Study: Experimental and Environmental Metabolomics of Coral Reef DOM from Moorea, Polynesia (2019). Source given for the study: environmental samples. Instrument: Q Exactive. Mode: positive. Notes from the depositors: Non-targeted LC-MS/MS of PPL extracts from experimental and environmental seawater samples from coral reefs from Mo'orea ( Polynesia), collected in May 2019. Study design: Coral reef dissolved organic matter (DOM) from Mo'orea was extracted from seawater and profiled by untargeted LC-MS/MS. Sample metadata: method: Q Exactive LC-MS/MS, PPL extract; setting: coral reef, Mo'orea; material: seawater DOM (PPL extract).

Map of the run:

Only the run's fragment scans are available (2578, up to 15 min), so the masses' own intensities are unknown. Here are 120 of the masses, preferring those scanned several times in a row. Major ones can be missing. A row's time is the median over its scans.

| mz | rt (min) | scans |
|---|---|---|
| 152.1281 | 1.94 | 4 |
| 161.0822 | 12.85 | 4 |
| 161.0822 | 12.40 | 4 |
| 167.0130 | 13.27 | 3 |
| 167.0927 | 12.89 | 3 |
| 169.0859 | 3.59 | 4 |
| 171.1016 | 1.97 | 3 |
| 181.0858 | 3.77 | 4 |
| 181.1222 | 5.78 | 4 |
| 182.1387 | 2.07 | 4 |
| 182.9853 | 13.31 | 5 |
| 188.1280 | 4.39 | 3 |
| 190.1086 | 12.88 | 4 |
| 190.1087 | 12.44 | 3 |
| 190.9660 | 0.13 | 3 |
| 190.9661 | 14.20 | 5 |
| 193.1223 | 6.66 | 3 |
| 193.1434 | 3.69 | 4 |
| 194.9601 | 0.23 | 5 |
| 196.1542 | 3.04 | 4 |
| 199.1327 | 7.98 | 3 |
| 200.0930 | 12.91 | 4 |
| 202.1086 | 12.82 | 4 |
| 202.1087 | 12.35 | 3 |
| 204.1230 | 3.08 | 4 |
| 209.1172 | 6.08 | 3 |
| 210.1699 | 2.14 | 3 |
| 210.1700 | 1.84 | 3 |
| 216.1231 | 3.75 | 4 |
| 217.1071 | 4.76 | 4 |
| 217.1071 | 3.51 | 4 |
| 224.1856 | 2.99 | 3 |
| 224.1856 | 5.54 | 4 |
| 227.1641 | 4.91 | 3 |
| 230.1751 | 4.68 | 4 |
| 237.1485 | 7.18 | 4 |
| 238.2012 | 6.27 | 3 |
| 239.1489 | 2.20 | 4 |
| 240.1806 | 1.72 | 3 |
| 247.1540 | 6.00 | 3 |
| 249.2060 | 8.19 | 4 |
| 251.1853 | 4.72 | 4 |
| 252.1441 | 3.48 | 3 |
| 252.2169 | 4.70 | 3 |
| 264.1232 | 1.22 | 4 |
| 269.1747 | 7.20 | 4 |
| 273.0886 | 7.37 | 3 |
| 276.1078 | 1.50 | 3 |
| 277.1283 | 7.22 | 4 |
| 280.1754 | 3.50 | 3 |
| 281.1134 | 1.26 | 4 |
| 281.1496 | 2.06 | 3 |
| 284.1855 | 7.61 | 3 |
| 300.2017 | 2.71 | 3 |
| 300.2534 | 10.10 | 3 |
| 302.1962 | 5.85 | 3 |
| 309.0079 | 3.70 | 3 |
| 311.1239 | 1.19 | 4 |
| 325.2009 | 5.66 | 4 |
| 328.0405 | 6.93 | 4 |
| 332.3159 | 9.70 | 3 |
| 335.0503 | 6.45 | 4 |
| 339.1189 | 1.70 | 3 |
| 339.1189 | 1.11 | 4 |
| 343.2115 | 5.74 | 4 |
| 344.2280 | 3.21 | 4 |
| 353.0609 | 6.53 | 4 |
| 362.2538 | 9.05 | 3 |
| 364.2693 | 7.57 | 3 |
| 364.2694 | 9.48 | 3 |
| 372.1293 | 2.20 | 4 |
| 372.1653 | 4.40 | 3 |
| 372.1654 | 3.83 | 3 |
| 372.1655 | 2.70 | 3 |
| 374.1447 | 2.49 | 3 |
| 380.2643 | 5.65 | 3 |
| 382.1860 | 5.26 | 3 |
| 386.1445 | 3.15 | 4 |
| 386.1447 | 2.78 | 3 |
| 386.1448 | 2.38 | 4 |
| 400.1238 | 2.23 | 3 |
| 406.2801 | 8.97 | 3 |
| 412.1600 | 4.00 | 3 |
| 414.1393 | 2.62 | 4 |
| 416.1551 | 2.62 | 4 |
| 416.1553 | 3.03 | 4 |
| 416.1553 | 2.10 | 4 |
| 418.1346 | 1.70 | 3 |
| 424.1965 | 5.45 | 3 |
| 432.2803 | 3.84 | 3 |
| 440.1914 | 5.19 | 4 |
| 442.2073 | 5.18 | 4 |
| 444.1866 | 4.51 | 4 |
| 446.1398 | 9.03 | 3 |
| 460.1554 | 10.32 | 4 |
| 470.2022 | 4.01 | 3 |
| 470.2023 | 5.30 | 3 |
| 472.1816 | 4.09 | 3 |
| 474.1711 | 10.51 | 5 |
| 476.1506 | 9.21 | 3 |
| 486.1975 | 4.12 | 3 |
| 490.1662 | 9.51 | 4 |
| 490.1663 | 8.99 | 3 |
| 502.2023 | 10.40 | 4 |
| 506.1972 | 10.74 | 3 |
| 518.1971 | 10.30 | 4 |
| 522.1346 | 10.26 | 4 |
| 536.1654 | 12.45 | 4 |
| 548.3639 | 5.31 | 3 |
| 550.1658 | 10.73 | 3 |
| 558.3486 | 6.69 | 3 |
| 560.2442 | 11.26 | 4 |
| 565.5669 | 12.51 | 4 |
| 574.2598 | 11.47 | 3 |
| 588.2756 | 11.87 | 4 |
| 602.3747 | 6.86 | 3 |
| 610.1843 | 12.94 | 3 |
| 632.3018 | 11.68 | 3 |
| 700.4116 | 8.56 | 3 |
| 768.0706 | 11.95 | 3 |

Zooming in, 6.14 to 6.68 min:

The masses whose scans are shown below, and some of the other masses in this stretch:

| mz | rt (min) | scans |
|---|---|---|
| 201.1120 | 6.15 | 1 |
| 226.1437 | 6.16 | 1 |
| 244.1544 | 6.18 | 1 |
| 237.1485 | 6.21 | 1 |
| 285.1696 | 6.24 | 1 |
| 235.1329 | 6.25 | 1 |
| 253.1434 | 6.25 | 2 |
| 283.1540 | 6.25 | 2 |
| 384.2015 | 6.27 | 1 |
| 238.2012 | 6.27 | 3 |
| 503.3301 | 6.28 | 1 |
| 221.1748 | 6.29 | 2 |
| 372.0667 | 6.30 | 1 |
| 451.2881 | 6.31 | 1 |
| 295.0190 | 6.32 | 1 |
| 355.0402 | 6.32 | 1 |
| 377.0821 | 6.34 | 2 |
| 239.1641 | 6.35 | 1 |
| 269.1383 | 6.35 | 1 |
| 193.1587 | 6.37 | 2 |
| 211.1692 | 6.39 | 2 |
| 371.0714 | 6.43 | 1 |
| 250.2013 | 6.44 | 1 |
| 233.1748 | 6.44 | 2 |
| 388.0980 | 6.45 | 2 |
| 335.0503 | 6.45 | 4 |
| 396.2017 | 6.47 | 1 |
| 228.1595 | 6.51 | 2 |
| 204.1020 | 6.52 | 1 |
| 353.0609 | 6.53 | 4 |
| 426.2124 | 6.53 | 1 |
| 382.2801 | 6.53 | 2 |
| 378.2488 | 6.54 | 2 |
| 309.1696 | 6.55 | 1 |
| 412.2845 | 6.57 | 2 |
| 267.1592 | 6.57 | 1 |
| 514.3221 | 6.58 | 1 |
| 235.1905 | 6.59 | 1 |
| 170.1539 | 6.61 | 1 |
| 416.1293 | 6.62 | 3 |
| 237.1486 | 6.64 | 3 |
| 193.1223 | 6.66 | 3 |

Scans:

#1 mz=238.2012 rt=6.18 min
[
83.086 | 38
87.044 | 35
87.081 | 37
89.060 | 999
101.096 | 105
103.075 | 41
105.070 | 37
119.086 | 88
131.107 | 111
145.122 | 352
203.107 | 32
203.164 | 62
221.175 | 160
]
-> Ion C11H28NO4+, likely [M+NH4]+ of C11H24O4; structure open. Likely class: Organooxygen compounds.
Ranked candidates for C11H24O4 [M+NH4]+: 0.29 1-[2-(2-butoxyethoxy)ethoxy]propan-2-ol, CCCCOCCOCCOCC(C)O; 0.09 3-[2-(2-butoxyethoxy)ethoxy]propan-1-ol, CCCCOCCOCCOCCCO; 0.62 none of these

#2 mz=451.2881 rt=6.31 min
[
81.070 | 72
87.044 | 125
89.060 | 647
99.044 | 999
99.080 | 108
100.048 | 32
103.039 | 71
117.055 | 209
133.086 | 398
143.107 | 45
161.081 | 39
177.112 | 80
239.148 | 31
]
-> Small ions: 133.086 C6H13O3+, 117.055 C5H9O3+, 99.044 C5H7O2+, 89.060 C4H9O2+, 87.044 C4H7O2+. Commonly read as 133.086 (polyethylene glycol unit), 89.060 (polyethylene glycol unit), though other structures fit.

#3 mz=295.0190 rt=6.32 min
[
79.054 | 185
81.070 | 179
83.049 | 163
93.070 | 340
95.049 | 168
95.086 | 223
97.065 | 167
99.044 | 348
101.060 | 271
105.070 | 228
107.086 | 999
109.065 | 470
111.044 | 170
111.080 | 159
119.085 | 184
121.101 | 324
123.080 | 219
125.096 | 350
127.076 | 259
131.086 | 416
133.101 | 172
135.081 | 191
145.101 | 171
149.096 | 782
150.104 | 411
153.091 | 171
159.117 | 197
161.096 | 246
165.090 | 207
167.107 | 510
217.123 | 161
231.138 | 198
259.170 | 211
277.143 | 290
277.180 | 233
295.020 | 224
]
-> Small ions: 93.070 C7H9+, 83.049 C5H7O+, 81.070 C6H9+, 79.054 C6H7+.

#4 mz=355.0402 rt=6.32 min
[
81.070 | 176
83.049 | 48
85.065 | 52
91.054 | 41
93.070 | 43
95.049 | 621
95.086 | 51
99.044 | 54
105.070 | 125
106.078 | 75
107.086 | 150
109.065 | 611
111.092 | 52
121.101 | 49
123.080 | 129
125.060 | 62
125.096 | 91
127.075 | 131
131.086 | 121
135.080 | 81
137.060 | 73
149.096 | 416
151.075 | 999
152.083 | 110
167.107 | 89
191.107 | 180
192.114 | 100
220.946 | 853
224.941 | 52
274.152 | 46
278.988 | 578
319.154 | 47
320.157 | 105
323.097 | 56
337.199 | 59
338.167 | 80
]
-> Small ions: 151.075 C9H11O2+, 149.096 C10H13O+, 109.065 C7H9O+, 95.049 C6H7O+, 81.070 C6H9+. Ranked ion formulas (unconfirmed): C13H16BrN4O3+ 0.22; C16H16ClO5S+ 0.09.

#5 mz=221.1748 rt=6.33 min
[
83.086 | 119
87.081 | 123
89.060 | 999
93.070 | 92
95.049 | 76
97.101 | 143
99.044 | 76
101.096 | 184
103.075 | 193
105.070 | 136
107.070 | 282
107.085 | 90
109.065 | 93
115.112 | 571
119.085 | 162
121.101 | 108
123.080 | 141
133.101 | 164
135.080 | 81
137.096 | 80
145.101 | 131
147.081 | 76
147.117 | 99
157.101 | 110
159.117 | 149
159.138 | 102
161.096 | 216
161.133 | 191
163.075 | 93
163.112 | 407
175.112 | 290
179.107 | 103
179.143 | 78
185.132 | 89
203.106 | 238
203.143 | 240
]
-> Elutes with scan 1, and together they fit one molecule, C11H24O4, as [M+NH4]+ there and [M+H]+ here. So this ion is probably C11H25O4+.

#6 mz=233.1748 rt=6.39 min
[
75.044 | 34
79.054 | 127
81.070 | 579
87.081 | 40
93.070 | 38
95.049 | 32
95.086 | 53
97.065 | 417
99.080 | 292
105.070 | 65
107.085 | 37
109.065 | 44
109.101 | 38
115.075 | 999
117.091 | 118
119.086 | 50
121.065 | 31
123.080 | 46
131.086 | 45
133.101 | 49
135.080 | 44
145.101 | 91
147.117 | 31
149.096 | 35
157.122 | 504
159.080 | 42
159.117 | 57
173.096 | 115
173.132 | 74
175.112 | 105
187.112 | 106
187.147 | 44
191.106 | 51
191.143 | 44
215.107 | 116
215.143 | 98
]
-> Ion C12H25O4+, likely [M+H]+ of C12H24O4; structure open.

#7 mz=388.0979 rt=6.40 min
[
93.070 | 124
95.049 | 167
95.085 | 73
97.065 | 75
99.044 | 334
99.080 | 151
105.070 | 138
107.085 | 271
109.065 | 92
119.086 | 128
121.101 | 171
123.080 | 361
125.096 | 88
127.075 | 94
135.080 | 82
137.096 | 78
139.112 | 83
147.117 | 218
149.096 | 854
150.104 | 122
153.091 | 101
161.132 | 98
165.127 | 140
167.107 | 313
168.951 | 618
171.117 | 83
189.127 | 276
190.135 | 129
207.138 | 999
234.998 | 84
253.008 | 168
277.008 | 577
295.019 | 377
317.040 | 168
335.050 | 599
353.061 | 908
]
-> Neutral losses: H2O + NH3 to 353.061. Small ions: 167.107 C10H15O2+, 149.096 C10H13O+, 123.080 C8H11O+, 107.085 C8H11+, 99.044 C5H7O2+. Ranked ion formulas (unconfirmed): C10H24NNaO11P+ 0.15.

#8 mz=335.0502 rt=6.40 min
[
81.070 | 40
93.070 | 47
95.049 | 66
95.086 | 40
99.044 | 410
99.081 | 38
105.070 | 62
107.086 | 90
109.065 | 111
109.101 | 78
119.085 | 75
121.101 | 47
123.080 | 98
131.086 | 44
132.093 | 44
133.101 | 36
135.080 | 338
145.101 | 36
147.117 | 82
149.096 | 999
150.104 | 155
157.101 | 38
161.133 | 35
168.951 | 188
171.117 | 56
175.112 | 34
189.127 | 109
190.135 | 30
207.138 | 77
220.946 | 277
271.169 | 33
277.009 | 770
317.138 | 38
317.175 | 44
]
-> Small ions: 123.080 C8H11O+, 109.101 C8H13+, 109.065 C7H9O+, 107.086 C8H11+, 99.044 C5H7O2+. Ranked ion formulas (unconfirmed): C17H16ClO3S+ 0.21.

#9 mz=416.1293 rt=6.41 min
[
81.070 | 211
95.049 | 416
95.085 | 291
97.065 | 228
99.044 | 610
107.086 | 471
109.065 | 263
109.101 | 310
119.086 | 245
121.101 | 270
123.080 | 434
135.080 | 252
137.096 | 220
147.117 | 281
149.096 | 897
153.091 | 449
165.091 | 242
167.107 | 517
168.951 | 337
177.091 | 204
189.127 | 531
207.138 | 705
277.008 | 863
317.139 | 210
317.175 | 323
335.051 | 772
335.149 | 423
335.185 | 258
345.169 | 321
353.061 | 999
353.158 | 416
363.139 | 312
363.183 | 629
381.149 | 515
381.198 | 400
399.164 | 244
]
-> Small ions: 167.107 C10H15O2+, 153.091 C9H13O2+, 149.096 C10H13O+, 107.086 C8H11+, 99.044 C5H7O2+.

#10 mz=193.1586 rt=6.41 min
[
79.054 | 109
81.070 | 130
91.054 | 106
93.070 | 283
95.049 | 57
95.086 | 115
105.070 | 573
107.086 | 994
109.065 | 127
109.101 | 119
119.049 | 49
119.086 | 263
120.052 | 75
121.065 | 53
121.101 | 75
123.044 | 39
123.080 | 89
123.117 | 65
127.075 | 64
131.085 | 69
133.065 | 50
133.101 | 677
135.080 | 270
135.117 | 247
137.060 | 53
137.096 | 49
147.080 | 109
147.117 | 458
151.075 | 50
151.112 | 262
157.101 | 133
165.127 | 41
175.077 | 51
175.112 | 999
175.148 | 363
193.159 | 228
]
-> Neutral losses: H2O to 175.148, C3H6 to 151.112, C2H6O to 147.117. The ion is C13H21O+.

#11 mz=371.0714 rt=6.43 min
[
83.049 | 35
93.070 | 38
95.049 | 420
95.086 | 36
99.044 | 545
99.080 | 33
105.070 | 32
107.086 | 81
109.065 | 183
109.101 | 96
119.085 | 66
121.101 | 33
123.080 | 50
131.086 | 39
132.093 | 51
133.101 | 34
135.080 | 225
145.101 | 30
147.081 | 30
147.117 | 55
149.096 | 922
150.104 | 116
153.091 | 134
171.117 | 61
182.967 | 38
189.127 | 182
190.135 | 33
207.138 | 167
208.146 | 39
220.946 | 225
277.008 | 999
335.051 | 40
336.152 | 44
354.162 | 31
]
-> Small ions: 149.096 C10H13O+, 135.080 C9H11O+, 109.065 C7H9O+, 99.044 C5H7O2+, 95.049 C6H7O+. Ranked ion formulas (unconfirmed): C21H16NaO3S+ 0.10; C14H20BrN4O3+ 0.10; C14H15N2O10+ 0.09.

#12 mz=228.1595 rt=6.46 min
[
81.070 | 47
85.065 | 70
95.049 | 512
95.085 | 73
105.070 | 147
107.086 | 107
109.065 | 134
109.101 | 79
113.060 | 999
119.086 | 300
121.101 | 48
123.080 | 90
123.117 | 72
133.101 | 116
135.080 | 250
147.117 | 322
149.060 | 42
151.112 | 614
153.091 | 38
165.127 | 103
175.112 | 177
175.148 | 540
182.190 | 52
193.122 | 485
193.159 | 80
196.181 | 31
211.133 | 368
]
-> Neutral losses: NH3 to 211.133, H2O + NH3 to 193.122. Ion C12H22NO3+, likely [M+NH4]+ of C12H18O3; structure open.

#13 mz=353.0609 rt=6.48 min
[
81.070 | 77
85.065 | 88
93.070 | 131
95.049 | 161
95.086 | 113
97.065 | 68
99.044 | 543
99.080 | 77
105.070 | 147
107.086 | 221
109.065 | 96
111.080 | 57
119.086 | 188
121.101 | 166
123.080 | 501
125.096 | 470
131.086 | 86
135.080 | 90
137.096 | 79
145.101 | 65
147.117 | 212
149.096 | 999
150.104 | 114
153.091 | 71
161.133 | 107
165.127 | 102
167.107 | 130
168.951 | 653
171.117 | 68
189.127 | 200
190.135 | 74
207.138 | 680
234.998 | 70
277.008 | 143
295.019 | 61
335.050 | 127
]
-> Neutral losses: H2O to 335.050. Small ions: 149.096 C10H13O+, 125.096 C8H13O+, 123.080 C8H11O+, 107.086 C8H11+, 99.044 C5H7O2+.

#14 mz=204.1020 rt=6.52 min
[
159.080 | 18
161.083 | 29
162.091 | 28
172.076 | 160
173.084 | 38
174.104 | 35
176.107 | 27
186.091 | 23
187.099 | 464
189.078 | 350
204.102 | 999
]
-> The ion is C12H14NO2+.

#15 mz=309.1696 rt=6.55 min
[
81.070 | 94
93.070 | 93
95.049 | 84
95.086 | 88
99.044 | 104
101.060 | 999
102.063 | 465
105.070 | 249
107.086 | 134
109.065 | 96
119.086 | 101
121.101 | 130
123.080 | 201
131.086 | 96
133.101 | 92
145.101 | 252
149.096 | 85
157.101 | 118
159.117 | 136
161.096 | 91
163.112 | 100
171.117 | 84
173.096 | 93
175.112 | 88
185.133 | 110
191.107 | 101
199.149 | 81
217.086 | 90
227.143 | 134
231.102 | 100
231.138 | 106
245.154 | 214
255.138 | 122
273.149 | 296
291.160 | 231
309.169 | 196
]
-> Neutral losses: H2O to 291.160, 2 H2O to 273.149, 3 H2O to 255.138, CH2O2 + H2O to 245.154. Ion C17H25O5+, likely [M+H]+ of C17H24O5; structure open.

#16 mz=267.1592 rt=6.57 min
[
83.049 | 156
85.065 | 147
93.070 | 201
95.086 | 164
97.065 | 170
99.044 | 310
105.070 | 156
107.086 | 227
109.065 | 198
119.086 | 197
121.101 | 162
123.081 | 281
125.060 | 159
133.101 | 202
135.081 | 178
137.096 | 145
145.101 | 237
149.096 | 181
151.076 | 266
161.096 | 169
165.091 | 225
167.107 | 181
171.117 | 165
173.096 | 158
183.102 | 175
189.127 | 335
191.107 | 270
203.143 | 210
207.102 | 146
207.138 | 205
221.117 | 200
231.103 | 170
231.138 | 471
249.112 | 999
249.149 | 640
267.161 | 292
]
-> Neutral losses: H2O to 249.149, 2 H2O to 231.138, C2H4O2 to 207.138, CH2O2 + H2O to 203.143. The ion is C15H23O4+.

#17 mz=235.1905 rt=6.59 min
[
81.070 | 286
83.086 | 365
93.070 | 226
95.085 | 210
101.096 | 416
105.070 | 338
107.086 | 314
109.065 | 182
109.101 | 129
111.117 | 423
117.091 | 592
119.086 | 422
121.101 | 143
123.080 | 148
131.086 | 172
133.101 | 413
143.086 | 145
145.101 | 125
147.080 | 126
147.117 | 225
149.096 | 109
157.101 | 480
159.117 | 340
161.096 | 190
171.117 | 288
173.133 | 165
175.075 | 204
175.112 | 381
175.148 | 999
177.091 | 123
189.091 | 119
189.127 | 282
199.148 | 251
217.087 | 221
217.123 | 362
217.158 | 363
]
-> The ion is C12H27O4+. This scan alone may not settle the call.

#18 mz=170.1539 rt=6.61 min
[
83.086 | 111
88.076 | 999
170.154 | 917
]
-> Ion C10H20NO+, likely [M+H]+ of C10H19NO; structure open.

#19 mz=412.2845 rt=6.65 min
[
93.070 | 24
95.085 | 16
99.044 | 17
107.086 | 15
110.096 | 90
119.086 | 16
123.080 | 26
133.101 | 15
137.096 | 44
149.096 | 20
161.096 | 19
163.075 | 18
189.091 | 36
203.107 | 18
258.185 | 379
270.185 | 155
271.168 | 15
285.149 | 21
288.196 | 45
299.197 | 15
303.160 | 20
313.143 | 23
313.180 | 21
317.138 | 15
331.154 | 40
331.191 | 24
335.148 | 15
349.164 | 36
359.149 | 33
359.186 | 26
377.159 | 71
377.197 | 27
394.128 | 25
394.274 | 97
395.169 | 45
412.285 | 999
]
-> The ion is C26H38NO3+.

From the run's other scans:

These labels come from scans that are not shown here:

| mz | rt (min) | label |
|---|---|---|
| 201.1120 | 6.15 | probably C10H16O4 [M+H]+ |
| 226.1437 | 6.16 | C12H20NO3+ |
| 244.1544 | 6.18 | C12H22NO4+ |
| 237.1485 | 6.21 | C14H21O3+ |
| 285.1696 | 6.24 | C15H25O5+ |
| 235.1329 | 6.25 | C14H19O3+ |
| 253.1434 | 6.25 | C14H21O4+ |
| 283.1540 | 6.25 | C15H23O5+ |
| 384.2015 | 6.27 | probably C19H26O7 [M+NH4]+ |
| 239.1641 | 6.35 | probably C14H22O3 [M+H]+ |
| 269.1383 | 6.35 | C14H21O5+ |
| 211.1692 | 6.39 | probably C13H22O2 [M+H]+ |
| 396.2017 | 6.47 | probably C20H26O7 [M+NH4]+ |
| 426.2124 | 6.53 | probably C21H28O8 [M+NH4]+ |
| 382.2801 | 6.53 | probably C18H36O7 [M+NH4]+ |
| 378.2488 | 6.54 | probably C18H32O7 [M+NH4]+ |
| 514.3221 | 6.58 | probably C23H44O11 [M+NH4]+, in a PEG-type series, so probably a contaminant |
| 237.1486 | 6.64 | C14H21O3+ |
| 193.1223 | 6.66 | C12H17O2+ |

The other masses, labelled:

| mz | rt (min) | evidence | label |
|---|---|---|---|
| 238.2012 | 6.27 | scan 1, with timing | probably [M+NH4]+ of the molecule that gives 221.1748 (C11H24O4) |
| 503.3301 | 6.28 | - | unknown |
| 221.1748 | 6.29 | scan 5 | probably C11H24O4 [M+H]+ |
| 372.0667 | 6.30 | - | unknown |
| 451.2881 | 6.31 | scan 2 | unknown |
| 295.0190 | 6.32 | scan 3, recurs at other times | unknown (perhaps background, or a peak's tail) |
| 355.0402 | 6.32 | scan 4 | unknown |
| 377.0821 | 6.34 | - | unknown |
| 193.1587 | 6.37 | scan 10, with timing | probably [M+H-H2O]+ of the molecule that gives 211.1692 (C13H22O2) |
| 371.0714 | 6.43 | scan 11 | unknown |
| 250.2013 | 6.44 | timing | probably [M+NH4]+ of the molecule that gives 233.1748 (C12H24O4) |
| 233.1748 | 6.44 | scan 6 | probably C12H24O4 [M+H]+ |
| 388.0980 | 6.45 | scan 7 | unknown |
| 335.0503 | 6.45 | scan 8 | unknown |
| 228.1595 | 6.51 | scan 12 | probably C12H18O3 [M+NH4]+ |
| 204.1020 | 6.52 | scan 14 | C12H14NO2+ |
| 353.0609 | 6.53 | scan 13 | unknown |
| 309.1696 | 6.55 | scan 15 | probably C17H24O5 [M+H]+ |
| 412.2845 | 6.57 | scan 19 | C26H38NO3+ |
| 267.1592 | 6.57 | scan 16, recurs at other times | C15H23O4+ (perhaps background, or a peak's tail) |
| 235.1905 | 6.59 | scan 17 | probably C12H27O4+ |
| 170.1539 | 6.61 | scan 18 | probably C10H19NO [M+H]+ |
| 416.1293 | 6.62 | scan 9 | unknown |

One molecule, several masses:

- At 6.29 min, 2 masses probably come from one molecule, C11H24O4: 221.1748 [M+H]+ and 238.2012 [M+NH4]+.
- At 6.39 min, 2 masses probably come from one molecule, C13H22O2: 211.1692 [M+H]+ and 193.1587 [M+H-H2O]+.
- At 6.44 min, 2 masses probably come from one molecule, C12H24O4: 233.1748 [M+H]+ and 250.2013 [M+NH4]+.